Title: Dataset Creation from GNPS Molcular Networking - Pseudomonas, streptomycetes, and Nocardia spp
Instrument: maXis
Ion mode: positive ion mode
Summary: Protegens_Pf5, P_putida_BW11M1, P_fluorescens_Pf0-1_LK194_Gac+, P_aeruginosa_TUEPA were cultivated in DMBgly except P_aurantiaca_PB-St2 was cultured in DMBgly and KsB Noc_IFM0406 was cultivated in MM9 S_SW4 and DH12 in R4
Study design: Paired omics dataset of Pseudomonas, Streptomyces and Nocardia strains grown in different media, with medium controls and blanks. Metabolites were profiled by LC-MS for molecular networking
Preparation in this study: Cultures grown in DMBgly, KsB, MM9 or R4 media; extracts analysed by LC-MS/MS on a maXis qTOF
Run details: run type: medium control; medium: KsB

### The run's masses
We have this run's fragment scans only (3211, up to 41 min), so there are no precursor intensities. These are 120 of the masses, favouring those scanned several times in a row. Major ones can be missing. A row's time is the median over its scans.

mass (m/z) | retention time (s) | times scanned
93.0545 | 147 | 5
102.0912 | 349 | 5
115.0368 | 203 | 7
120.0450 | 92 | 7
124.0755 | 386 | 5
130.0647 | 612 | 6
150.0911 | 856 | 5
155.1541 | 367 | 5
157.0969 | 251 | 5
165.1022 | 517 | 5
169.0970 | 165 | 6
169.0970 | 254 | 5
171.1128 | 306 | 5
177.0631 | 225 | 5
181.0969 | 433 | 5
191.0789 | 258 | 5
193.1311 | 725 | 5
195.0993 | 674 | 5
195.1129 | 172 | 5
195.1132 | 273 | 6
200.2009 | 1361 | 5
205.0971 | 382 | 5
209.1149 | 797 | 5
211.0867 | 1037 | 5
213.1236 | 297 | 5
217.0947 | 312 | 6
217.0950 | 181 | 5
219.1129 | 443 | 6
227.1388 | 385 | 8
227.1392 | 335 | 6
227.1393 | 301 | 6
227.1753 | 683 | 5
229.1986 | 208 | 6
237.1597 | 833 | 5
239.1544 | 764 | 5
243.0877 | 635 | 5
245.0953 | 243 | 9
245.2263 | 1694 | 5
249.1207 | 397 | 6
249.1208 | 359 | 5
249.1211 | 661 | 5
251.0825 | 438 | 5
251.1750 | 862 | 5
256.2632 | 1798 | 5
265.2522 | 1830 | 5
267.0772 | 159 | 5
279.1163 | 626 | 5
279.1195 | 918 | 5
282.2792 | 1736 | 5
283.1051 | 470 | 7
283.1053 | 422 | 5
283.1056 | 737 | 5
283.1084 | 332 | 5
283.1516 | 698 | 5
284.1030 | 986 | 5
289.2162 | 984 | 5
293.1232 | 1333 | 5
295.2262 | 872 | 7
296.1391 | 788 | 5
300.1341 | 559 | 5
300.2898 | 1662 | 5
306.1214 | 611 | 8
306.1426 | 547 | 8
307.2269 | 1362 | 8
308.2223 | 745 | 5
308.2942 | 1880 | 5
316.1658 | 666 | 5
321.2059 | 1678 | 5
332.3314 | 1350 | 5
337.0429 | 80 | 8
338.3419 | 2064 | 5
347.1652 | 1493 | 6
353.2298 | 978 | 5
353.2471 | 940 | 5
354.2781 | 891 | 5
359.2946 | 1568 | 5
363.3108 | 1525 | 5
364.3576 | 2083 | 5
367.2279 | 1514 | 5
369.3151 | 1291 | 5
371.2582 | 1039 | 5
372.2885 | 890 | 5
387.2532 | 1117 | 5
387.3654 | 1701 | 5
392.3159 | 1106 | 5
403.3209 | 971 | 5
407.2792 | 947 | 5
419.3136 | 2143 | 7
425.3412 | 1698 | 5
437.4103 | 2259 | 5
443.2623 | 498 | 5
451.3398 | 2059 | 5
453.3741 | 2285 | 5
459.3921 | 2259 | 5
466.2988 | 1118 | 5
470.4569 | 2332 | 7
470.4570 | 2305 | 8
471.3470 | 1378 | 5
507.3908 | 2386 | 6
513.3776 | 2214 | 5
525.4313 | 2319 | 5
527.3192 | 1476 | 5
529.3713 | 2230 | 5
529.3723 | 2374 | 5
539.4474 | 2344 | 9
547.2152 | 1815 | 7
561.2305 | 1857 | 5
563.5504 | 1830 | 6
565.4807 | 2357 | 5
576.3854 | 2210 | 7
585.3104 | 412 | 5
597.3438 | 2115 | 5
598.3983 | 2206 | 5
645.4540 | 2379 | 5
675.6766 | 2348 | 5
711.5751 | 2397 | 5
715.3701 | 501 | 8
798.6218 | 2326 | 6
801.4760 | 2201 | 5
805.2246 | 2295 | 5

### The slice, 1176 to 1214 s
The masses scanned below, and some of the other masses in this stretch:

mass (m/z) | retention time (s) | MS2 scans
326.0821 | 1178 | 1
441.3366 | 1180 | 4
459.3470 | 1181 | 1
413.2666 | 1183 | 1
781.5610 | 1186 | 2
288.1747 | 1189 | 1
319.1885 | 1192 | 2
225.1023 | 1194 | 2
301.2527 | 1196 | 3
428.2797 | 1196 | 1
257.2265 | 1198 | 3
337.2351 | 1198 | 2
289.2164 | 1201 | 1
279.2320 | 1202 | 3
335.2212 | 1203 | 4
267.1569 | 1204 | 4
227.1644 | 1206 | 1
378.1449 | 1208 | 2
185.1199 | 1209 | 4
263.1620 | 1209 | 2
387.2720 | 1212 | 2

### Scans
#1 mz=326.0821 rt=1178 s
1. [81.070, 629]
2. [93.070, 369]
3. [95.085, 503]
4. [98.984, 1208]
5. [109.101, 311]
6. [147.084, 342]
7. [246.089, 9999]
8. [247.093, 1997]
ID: Low-mass fragments fit 95.085 C7H11+, 81.070 C6H9+. No confident formula. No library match.

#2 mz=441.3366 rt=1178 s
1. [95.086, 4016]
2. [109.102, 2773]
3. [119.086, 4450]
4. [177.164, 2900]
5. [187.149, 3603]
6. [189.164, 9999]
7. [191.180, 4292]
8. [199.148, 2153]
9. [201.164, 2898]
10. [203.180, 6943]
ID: Ion formula C29H45O3+; adduct and structure open. Confidence 1.00.
Peak formulas, by exact mass: m/z 203.180 C15H23+; m/z 201.164 C15H21+; m/z 199.148 C15H19+; m/z 191.180 C14H23+; m/z 189.164 C14H21+; m/z 187.149 C14H19+; m/z 177.164 C13H21+; m/z 119.086 C9H11+; m/z 109.102 C8H13+; m/z 95.086 C7H11+

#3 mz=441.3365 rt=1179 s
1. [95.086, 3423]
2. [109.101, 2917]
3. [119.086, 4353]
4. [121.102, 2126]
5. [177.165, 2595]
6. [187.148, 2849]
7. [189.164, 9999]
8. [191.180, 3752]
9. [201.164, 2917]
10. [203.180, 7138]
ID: Level 3: related to the [M+H-H2O]+ ion of Oleanolic acid, CC1(C)CCC2(C(=O)O)CCC3(C)C(=CCC4C5(C)CCC(O)C(C)(C)C5CCC43C)C2C1, with +O -CH2 (+1.9793 Da). Ion formula C29H45O3+. The scaffold is a hypothesis.
Peak formulas, by exact mass: m/z 203.180 C15H23+; m/z 201.164 C15H21+; m/z 191.180 C14H23+; m/z 189.164 C14H21+; m/z 187.148 C14H19+; m/z 177.165 C13H21+; m/z 121.102 C9H13+; m/z 119.086 C9H11+; m/z 109.101 C8H13+; m/z 95.086 C7H11+

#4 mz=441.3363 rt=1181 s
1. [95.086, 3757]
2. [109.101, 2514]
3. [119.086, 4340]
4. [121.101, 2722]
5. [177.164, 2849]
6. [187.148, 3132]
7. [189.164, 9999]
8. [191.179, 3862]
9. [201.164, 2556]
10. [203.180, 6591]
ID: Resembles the [M+H-H2O]+ spectrum of Oleanolic acid (CC1(C)CCC2(C(=O)O)CCC3(C)C(=CCC4C5(C)CCC(O)C(C)(C)C5CCC43C)C2C1, m/z 439.3571); the precursor differs by +O -CH2. Ion formula C29H45O3+. The scaffold is a hypothesis.
Peak formulas, by exact mass: m/z 203.180 C15H23+; m/z 201.164 C15H21+; m/z 191.179 C14H23+; m/z 189.164 C14H21+; m/z 187.148 C14H19+; m/z 177.164 C13H21+; m/z 121.101 C9H13+; m/z 119.086 C9H11+; m/z 109.101 C8H13+; m/z 95.086 C7H11+

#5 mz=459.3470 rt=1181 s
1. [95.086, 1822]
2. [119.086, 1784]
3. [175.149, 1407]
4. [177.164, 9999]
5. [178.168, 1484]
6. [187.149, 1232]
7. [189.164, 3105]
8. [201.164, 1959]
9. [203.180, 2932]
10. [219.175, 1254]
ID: Ion formula C29H47O4+; adduct and structure open. Confidence 1.00. Class: Prenol lipids.
Peak formulas, by exact mass: m/z 219.175 C15H23O+; m/z 203.180 C15H23+; m/z 201.164 C15H21+; m/z 189.164 C14H21+; m/z 187.149 C14H19+; m/z 177.164 C13H21+; m/z 175.149 C13H19+; m/z 119.086 C9H11+; m/z 95.086 C7H11+

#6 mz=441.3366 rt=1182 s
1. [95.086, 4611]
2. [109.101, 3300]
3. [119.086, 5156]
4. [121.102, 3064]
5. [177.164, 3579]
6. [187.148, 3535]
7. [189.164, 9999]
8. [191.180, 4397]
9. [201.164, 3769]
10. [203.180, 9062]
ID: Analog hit: Oleanolic acid | CC1(C)CCC2(C(=O)O)CCC3(C)C(=CCC4C5(C)CCC(O)C(C)(C)C5CCC43C)C2C1 | [M+H-H2O]+ | delta +1.9793 | +O -CH2. That gives C29H45O3+. The formula is firmer than the structure.
Peak formulas, by exact mass: m/z 203.180 C15H23+; m/z 201.164 C15H21+; m/z 191.180 C14H23+; m/z 189.164 C14H21+; m/z 187.148 C14H19+; m/z 177.164 C13H21+; m/z 121.102 C9H13+; m/z 119.086 C9H11+; m/z 109.101 C8H13+; m/z 95.086 C7H11+

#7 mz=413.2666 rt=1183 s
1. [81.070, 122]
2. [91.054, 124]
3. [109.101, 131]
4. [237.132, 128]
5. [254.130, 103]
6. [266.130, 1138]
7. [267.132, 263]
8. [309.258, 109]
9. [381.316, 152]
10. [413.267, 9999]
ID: Tentative composition C24H38NaO4+. This ion alone may not settle the call.

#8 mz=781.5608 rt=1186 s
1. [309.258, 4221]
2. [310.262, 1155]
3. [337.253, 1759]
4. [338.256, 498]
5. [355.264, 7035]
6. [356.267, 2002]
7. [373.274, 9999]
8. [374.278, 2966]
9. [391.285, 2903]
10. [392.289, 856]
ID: Ion formula C48H77O8+; adduct and structure open. Confidence 1.00. Class: Steroids and steroid derivatives.
Peak formulas, by exact mass: m/z 391.285 C24H39O4+; m/z 373.274 C24H37O3+; m/z 355.264 C24H35O2+; m/z 337.253 C24H33O+; m/z 309.258 C23H33+

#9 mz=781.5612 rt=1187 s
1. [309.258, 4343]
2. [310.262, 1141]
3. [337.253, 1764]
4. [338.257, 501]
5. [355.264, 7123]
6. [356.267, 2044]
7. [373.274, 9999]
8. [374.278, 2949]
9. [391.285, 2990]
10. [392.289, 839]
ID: Ion formula C48H77O8+; adduct and structure open. Confidence 1.00. Class: Steroids and steroid derivatives.
Peak formulas, by exact mass: m/z 391.285 C24H39O4+; m/z 373.274 C24H37O3+; m/z 355.264 C24H35O2+; m/z 337.253 C24H33O+; m/z 309.258 C23H33+

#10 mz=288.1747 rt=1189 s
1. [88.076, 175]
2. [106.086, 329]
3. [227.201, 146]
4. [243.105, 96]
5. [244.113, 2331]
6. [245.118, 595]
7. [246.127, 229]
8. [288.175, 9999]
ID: Tentative composition C21H22N+. Confidence 0.63.
Peak formulas, by exact mass: m/z 288.175 C21H22N+ (precursor); m/z 246.127 C18H16N+ (loss of C3H6); m/z 244.113 C18H14N+ (loss of C3H8)

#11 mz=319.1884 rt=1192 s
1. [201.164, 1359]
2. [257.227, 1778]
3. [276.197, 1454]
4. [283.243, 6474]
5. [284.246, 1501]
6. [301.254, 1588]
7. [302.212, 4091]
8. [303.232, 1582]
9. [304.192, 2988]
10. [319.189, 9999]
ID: No confident formula. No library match.

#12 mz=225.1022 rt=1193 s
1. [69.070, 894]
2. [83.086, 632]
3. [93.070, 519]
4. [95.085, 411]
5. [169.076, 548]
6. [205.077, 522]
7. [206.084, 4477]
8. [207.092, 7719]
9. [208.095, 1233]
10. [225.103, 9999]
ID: Ion formula C14H13N2O+; adduct and structure open. Confidence 1.00.
Peak formulas, by exact mass: m/z 225.103 C14H13N2O+ (precursor); m/z 207.092 C14H11N2+ (loss of H2O); m/z 206.084 C14H10N2+•; m/z 169.076 C11H9N2+ (loss of C3H4O); m/z 93.070 C7H9+

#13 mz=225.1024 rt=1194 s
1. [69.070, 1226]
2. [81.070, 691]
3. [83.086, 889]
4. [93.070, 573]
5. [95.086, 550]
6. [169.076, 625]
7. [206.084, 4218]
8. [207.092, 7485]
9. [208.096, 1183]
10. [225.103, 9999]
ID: Ion formula C14H13N2O+; adduct and structure open. Confidence 1.00.
Peak formulas, by exact mass: m/z 225.103 C14H13N2O+ (precursor); m/z 207.092 C14H11N2+ (loss of H2O); m/z 206.084 C14H10N2+•; m/z 169.076 C11H9N2+ (loss of C3H4O); m/z 93.070 C7H9+; m/z 81.070 C6H9+

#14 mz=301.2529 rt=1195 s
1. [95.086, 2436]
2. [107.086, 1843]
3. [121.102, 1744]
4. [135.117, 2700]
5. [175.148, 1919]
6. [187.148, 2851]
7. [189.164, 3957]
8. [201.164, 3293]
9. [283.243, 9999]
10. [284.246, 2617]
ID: Ion formula C21H33O+; adduct and structure open. Confidence 1.00. Class: Steroids and steroid derivatives.
Peak formulas, by exact mass: m/z 283.243 C21H31+ (loss of H2O); m/z 201.164 C15H21+; m/z 189.164 C14H21+; m/z 187.148 C14H19+; m/z 175.148 C13H19+; m/z 135.117 C10H15+; m/z 121.102 C9H13+; m/z 107.086 C8H11+; m/z 95.086 C7H11+

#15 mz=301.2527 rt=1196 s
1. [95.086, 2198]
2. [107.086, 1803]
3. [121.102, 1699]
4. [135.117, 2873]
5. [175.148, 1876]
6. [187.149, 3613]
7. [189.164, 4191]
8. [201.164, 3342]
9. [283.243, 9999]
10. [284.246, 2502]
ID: Ion formula C21H33O+; adduct and structure open. Confidence 1.00. Class: Steroids and steroid derivatives.
Peak formulas, by exact mass: m/z 283.243 C21H31+ (loss of H2O); m/z 201.164 C15H21+; m/z 189.164 C14H21+; m/z 187.149 C14H19+; m/z 175.148 C13H19+; m/z 135.117 C10H15+; m/z 121.102 C9H13+; m/z 107.086 C8H11+; m/z 95.086 C7H11+

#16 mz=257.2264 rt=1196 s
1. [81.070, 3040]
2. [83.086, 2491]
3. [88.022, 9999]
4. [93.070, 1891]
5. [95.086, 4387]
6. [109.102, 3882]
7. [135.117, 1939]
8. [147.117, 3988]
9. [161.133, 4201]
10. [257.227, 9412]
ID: Ion formula C19H29+; adduct and structure open. Confidence 1.00.
Peak formulas, by exact mass: m/z 257.227 C19H29+ (precursor); m/z 161.133 C12H17+ (loss of C7H12); m/z 147.117 C11H15+; m/z 135.117 C10H15+; m/z 109.102 C8H13+; m/z 95.086 C7H11+; m/z 93.070 C7H9+; m/z 83.086 C6H11+; m/z 81.070 C6H9+
Ranked candidates: Androstane-3,17-diol, CC12CCC3C(CCC4CC(O)CCC43C)C1CCC2O as [M+H-2H2O]+ 0.08; CC12CCCC1C1CC=C3CC(O)CCC3(C)C1CC2 as [M+H-H2O]+ 0.08; CC12CCCC=C1CCC1C2CCC2(C)C(O)CCC12 as [M+H-H2O]+ 0.08; none of these 0.76

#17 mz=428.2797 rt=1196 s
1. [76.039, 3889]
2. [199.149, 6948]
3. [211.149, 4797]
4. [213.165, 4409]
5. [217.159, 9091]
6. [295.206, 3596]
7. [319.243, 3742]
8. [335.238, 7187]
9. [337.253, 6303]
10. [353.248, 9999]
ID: Tentative composition C26H38NO4+. Confidence 0.89. Class: Steroids and steroid derivatives.
Peak formulas, by exact mass: m/z 353.248 C24H33O2+ (loss of C2H5NO2); m/z 337.253 C24H33O+ (loss of C2H5NO3); m/z 335.238 C24H31O+ (loss of C2H7NO3); m/z 319.243 C24H31+; m/z 295.206 C21H27O+; m/z 217.159 C15H21O+; m/z 213.165 C16H21+; m/z 211.149 C16H19+; m/z 199.149 C15H19+; m/z 76.039 C2H6NO2+

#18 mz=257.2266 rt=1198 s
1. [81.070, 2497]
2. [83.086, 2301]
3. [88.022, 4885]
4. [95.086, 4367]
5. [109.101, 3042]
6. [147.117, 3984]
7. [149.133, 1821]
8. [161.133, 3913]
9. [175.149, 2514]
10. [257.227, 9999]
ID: Ion formula C19H29+; adduct and structure open. Confidence 1.00. Class: Steroids and steroid derivatives.
Peak formulas, by exact mass: m/z 257.227 C19H29+ (precursor); m/z 175.149 C13H19+ (loss of C6H10); m/z 161.133 C12H17+ (loss of C7H12); m/z 149.133 C11H17+; m/z 147.117 C11H15+; m/z 109.101 C8H13+; m/z 95.086 C7H11+; m/z 83.086 C6H11+; m/z 81.070 C6H9+
Ranked candidates: Androstane-3,17-diol, CC12CCC3C(CCC4CC(O)CCC43C)C1CCC2O as [M+H-2H2O]+ 0.08; CC12CCCC1C1CC=C3CC(O)CCC3(C)C1CC2 as [M+H-H2O]+ 0.08; CC12CCCC=C1CCC1C2CCC2(C)C(O)CCC12 as [M+H-H2O]+ 0.08; none of these 0.76

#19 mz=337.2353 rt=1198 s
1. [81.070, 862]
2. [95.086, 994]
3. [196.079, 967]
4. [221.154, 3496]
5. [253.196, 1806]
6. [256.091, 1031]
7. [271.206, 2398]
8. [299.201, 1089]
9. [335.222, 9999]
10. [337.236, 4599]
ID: Tentative composition C20H33O4+. This spectrum alone may not be enough to confirm it.

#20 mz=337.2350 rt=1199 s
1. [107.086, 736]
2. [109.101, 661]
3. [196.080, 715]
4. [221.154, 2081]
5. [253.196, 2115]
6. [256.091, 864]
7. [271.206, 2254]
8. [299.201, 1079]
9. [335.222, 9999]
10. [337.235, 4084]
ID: Tentative composition C18H34NaO4+. This spectrum alone may not be enough to confirm it.

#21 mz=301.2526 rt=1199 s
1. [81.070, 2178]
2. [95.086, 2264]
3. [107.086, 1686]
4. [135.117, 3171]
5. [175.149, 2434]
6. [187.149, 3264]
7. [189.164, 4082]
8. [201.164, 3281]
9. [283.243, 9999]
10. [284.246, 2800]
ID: Ion formula C21H33O+; adduct and structure open. Confidence 1.00. Class: Steroids and steroid derivatives.
Peak formulas, by exact mass: m/z 283.243 C21H31+ (loss of H2O); m/z 201.164 C15H21+; m/z 189.164 C14H21+; m/z 187.149 C14H19+; m/z 175.149 C13H19+; m/z 135.117 C10H15+; m/z 107.086 C8H11+; m/z 95.086 C7H11+; m/z 81.070 C6H9+

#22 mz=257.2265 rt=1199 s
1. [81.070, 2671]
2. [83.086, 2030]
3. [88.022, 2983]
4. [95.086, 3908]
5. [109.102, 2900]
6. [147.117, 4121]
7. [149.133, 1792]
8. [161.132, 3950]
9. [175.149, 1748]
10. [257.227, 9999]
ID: Ion formula C19H29+; adduct and structure open. Confidence 1.00. Class: Steroids and steroid derivatives.
Peak formulas, by exact mass: m/z 257.227 C19H29+ (precursor); m/z 175.149 C13H19+ (loss of C6H10); m/z 161.132 C12H17+ (loss of C7H12); m/z 149.133 C11H17+; m/z 147.117 C11H15+; m/z 109.102 C8H13+; m/z 95.086 C7H11+; m/z 83.086 C6H11+; m/z 81.070 C6H9+
Ranked candidates: Androstane-3,17-diol, CC12CCC3C(CCC4CC(O)CCC43C)C1CCC2O as [M+H-2H2O]+ 0.08; CC12CCCC1C1CC=C3CC(O)CCC3(C)C1CC2 as [M+H-H2O]+ 0.08; CC12CCCC=C1CCC1C2CCC2(C)C(O)CCC12 as [M+H-H2O]+ 0.08; none of these 0.76

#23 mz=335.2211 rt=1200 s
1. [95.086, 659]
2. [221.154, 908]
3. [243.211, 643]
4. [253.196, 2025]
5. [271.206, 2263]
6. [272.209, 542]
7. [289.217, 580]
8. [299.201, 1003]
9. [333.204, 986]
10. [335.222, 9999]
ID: Ion formula C20H31O4+; adduct and structure open. Confidence 0.99.
Peak formulas, by exact mass: m/z 335.222 C20H31O4+ (precursor); m/z 299.201 C20H27O2+ (loss of 2 H2O); m/z 289.217 C19H29O2+ (loss of CH2O2); m/z 271.206 C19H27O+ (loss of CH2O2 + H2O); m/z 253.196 C19H25+; m/z 243.211 C18H27+ (loss of C2H4O4); m/z 221.154 C14H21O2+; m/z 95.086 C7H11+

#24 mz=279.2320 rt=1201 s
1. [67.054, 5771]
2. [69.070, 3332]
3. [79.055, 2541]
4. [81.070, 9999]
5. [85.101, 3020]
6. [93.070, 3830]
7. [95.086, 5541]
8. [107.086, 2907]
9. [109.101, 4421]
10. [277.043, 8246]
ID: Ion formula C18H31O2+; adduct and structure open. Confidence 1.00. Class: Fatty Acyls.
Peak formulas, by exact mass: m/z 109.101 C8H13+; m/z 107.086 C8H11+; m/z 95.086 C7H11+; m/z 93.070 C7H9+; m/z 85.101 C6H13+; m/z 81.070 C6H9+; m/z 79.055 C6H7+; m/z 69.070 C5H9+; m/z 67.054 C5H7+

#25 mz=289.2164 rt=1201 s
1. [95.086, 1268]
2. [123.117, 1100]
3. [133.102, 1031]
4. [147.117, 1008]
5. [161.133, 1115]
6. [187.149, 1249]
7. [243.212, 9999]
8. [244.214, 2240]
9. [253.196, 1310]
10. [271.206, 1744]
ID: Ion formula C19H29O2+; adduct and structure open. Confidence 1.00.
Peak formulas, by exact mass: m/z 271.206 C19H27O+ (loss of H2O); m/z 253.196 C19H25+ (loss of 2 H2O); m/z 243.212 C18H27+ (loss of CH2O2); m/z 187.149 C14H19+; m/z 161.133 C12H17+; m/z 147.117 C11H15+; m/z 133.102 C10H13+; m/z 123.117 C9H15+; m/z 95.086 C7H11+

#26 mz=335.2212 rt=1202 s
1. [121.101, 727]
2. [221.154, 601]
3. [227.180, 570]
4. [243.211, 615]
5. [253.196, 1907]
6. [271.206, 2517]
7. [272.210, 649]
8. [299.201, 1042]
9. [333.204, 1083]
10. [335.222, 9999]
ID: Ion formula C20H31O4+; adduct and structure open. Confidence 0.99.
Peak formulas, by exact mass: m/z 335.222 C20H31O4+ (precursor); m/z 299.201 C20H27O2+ (loss of 2 H2O); m/z 271.206 C19H27O+ (loss of CH2O2 + H2O); m/z 253.196 C19H25+; m/z 243.211 C18H27+ (loss of C2H4O4); m/z 227.180 C17H23+; m/z 221.154 C14H21O2+; m/z 121.101 C9H13+

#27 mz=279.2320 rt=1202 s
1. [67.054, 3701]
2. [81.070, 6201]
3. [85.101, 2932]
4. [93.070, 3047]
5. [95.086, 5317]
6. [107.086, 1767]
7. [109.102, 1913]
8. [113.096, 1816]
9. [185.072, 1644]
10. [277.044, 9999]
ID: Ion formula C18H31O2+; adduct and structure open. Confidence 1.00.
Peak formulas, by exact mass: m/z 113.096 C7H13O+; m/z 109.102 C8H13+; m/z 107.086 C8H11+; m/z 95.086 C7H11+; m/z 93.070 C7H9+; m/z 85.101 C6H13+; m/z 81.070 C6H9+; m/z 67.054 C5H7+

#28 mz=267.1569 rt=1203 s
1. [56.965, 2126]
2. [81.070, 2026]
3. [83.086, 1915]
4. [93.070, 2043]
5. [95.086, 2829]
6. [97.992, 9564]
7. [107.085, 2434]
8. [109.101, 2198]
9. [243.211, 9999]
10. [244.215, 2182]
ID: Tentative composition C13H24NaO4+. This ion alone may not settle the call.

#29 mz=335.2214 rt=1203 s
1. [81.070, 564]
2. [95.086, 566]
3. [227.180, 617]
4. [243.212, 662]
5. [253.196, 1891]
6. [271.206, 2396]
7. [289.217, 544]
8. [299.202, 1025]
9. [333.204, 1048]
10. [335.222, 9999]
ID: Ion C20H31O4+, likely [M+H]+ of C20H30O4; structure open. Confidence 0.91.
Peak formulas, by exact mass: m/z 335.222 C20H31O4+ (precursor); m/z 299.202 C20H27O2+ (loss of 2 H2O); m/z 289.217 C19H29O2+ (loss of CH2O2); m/z 271.206 C19H27O+ (loss of CH2O2 + H2O); m/z 253.196 C19H25+; m/z 243.212 C18H27+ (loss of C2H4O4); m/z 227.180 C17H23+; m/z 95.086 C7H11+; m/z 81.070 C6H9+
Ranked candidates for C20H30O4 [M+H]+: C=CC1(C)CC(O)C2(CCC3C(C)(C(=O)O)CCCC3(C)C2=O)C1 0.40; Agathic acid, C=C1CCC2C(C)(C(=O)O)CCCC2(C)C1CCC(C)=CC(=O)O 0.15; CC1(C(=O)O)CCCC2(C)C3CCC4CC3(CCC12)CC4C(=O)O 0.13; CC1(C2CO2)CC2CCC3C(C)(C(=O)O)CCCC3(C)C23OC3C1 0.03; none of these 0.29

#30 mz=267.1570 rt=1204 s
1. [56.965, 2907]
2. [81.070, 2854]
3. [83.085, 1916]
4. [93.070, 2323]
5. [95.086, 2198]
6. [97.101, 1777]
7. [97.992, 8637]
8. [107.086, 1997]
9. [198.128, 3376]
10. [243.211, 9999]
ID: Tentative composition C13H24NaO4+. This ion alone may not settle the call. Some main peaks are unassigned, so the spectrum may be mixed.

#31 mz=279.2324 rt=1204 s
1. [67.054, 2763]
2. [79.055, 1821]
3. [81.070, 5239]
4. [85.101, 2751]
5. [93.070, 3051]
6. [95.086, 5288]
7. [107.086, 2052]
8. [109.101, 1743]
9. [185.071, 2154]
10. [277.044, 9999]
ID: Ion formula C18H31O2+; adduct and structure open. Confidence 0.99.
Peak formulas, by exact mass: m/z 109.101 C8H13+; m/z 107.086 C8H11+; m/z 95.086 C7H11+; m/z 93.070 C7H9+; m/z 85.101 C6H13+; m/z 81.070 C6H9+; m/z 79.055 C6H7+; m/z 67.054 C5H7+

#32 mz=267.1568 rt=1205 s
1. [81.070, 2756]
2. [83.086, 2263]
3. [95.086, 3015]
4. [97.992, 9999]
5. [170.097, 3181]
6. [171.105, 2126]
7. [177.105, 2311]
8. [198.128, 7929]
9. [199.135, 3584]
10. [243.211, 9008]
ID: Tentative composition C13H24NaO4+. This ion alone may not settle the call. Some main peaks are unassigned, so the spectrum may be mixed.

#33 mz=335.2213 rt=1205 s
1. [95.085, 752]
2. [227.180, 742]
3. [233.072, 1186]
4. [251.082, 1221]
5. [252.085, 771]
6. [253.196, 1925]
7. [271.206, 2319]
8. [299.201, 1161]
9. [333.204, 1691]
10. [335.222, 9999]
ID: Ion formula C20H31O4+; adduct and structure open. Confidence 1.00.
Peak formulas, by exact mass: m/z 335.222 C20H31O4+ (precursor); m/z 299.201 C20H27O2+ (loss of 2 H2O); m/z 271.206 C19H27O+ (loss of CH2O2 + H2O); m/z 253.196 C19H25+; m/z 227.180 C17H23+; m/z 95.085 C7H11+
Ranked candidates for C20H30O4 [M+H]+: C=CC1(C)CC(O)C2(CCC3C(C)(C(=O)O)CCCC3(C)C2=O)C1 0.10; none of these 0.90

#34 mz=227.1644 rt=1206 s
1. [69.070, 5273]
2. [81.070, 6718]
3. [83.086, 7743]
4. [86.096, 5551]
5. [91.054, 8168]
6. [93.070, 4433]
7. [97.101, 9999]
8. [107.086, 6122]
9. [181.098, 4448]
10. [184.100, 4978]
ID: Low-mass fragments fit 107.086 C8H11+, 97.101 C7H13+, 93.070 C7H9+, 83.086 C6H11+, 81.070 C6H9+, 69.070 C5H9+. No confident formula. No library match.

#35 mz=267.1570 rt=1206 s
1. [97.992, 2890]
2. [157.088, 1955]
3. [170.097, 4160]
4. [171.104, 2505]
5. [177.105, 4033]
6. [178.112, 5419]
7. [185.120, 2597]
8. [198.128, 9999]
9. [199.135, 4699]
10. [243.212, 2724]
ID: Low-mass fragments fit 170.097 C12H12N+. No confident formula. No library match.

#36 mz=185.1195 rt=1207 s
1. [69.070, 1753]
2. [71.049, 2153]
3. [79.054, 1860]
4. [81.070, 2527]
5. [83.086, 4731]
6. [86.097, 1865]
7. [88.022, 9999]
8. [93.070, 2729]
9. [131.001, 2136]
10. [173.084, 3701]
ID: Low-mass fragments fit 93.070 C7H9+, 83.086 C6H11+. No confident formula. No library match.

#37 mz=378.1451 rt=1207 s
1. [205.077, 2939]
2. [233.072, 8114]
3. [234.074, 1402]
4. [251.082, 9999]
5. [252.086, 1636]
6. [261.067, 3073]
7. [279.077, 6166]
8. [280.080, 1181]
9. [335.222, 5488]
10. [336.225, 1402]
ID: Ion C21H20N3O4+, likely [M+H]+ of C21H19N3O4; structure open. Confidence 0.97.
Peak formulas, by exact mass: m/z 279.077 C16H11N2O3+ (loss of C5H9NO); m/z 261.067 C16H9N2O2+; m/z 251.082 C15H11N2O2+; m/z 233.072 C15H9N2O+; m/z 205.077 C14H9N2+
Ranked candidates for C21H19N3O4 [M+H]+: CC(C)C(NC(=O)c1cc2c([nH]c3ccccc32)c(-c2ccoc2)n1)C(=O)O (in silico) 0.14; none of these 0.86

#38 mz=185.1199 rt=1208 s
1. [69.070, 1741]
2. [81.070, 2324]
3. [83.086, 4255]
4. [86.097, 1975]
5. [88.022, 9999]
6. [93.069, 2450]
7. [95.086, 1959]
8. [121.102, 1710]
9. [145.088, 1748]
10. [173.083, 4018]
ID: Low-mass fragments fit 121.102 C9H13+. No confident formula. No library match.

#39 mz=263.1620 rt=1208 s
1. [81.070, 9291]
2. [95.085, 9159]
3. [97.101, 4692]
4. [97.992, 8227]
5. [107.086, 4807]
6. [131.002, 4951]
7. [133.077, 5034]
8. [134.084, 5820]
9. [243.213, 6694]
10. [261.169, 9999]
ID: Low-mass fragments fit 107.086 C8H11+, 97.101 C7H13+, 95.085 C7H11+, 81.070 C6H9+. No confident formula. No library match.

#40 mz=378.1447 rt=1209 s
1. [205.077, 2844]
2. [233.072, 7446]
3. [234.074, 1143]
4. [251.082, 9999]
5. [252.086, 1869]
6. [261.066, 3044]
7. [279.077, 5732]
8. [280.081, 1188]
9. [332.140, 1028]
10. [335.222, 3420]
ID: Ion C21H20N3O4+, likely [M+H]+ of C21H19N3O4; structure open. Confidence 0.97.
Peak formulas, by exact mass: m/z 332.140 C20H18N3O2+ (loss of CH2O2); m/z 279.077 C16H11N2O3+ (loss of C5H9NO); m/z 261.066 C16H9N2O2+; m/z 251.082 C15H11N2O2+; m/z 233.072 C15H9N2O+; m/z 205.077 C14H9N2+
Ranked candidates for C21H19N3O4 [M+H]+: CC(C)C(NC(=O)c1cc2c([nH]c3ccccc32)c(-c2ccoc2)n1)C(=O)O (in silico) 0.14; none of these 0.86

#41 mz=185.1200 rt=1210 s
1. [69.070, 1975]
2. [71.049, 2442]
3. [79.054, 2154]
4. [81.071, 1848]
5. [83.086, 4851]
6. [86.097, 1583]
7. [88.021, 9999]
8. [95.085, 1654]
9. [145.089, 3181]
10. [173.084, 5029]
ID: No confident formula. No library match.

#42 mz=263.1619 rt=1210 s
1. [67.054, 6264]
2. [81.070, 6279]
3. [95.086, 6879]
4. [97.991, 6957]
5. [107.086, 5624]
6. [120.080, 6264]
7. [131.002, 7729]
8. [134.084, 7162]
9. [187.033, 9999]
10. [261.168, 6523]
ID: Low-mass fragments fit 107.086 C8H11+, 95.086 C7H11+, 81.070 C6H9+, 67.054 C5H7+. No confident formula. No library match.

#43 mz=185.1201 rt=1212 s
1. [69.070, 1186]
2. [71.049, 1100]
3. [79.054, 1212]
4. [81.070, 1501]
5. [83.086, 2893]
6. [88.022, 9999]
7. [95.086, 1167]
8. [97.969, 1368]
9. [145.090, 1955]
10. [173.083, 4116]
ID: Low-mass fragments fit 95.086 C7H11+. No confident formula. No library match.

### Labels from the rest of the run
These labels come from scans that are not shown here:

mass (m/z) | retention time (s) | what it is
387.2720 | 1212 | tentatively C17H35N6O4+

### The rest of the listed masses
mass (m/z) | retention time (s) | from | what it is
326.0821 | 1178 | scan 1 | unknown
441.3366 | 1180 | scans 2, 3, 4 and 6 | C29H45O3+
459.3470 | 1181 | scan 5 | C29H47O4+
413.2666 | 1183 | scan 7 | tentatively C24H38NaO4+
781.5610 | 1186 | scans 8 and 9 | C48H77O8+
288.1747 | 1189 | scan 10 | tentatively C21H22N+
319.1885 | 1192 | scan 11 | unknown
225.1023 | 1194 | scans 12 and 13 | C14H13N2O+
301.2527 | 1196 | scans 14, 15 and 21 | C21H33O+
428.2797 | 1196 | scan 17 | tentatively C26H38NO4+
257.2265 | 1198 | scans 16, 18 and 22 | C19H29+
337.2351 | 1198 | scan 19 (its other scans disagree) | tentatively C20H33O4+
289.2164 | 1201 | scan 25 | C19H29O2+
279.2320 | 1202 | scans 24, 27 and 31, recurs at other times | C18H31O2+ (perhaps background, or a peak's tail)
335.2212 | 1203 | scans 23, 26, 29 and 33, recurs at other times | probably C20H30O4 [M+H]+ (perhaps background, or a peak's tail)
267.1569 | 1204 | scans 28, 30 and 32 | tentatively C13H24NaO4+
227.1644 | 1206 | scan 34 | unknown
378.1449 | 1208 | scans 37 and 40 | probably C21H19N3O4 [M+H]+
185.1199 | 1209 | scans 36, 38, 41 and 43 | unknown
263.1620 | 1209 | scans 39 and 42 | unknown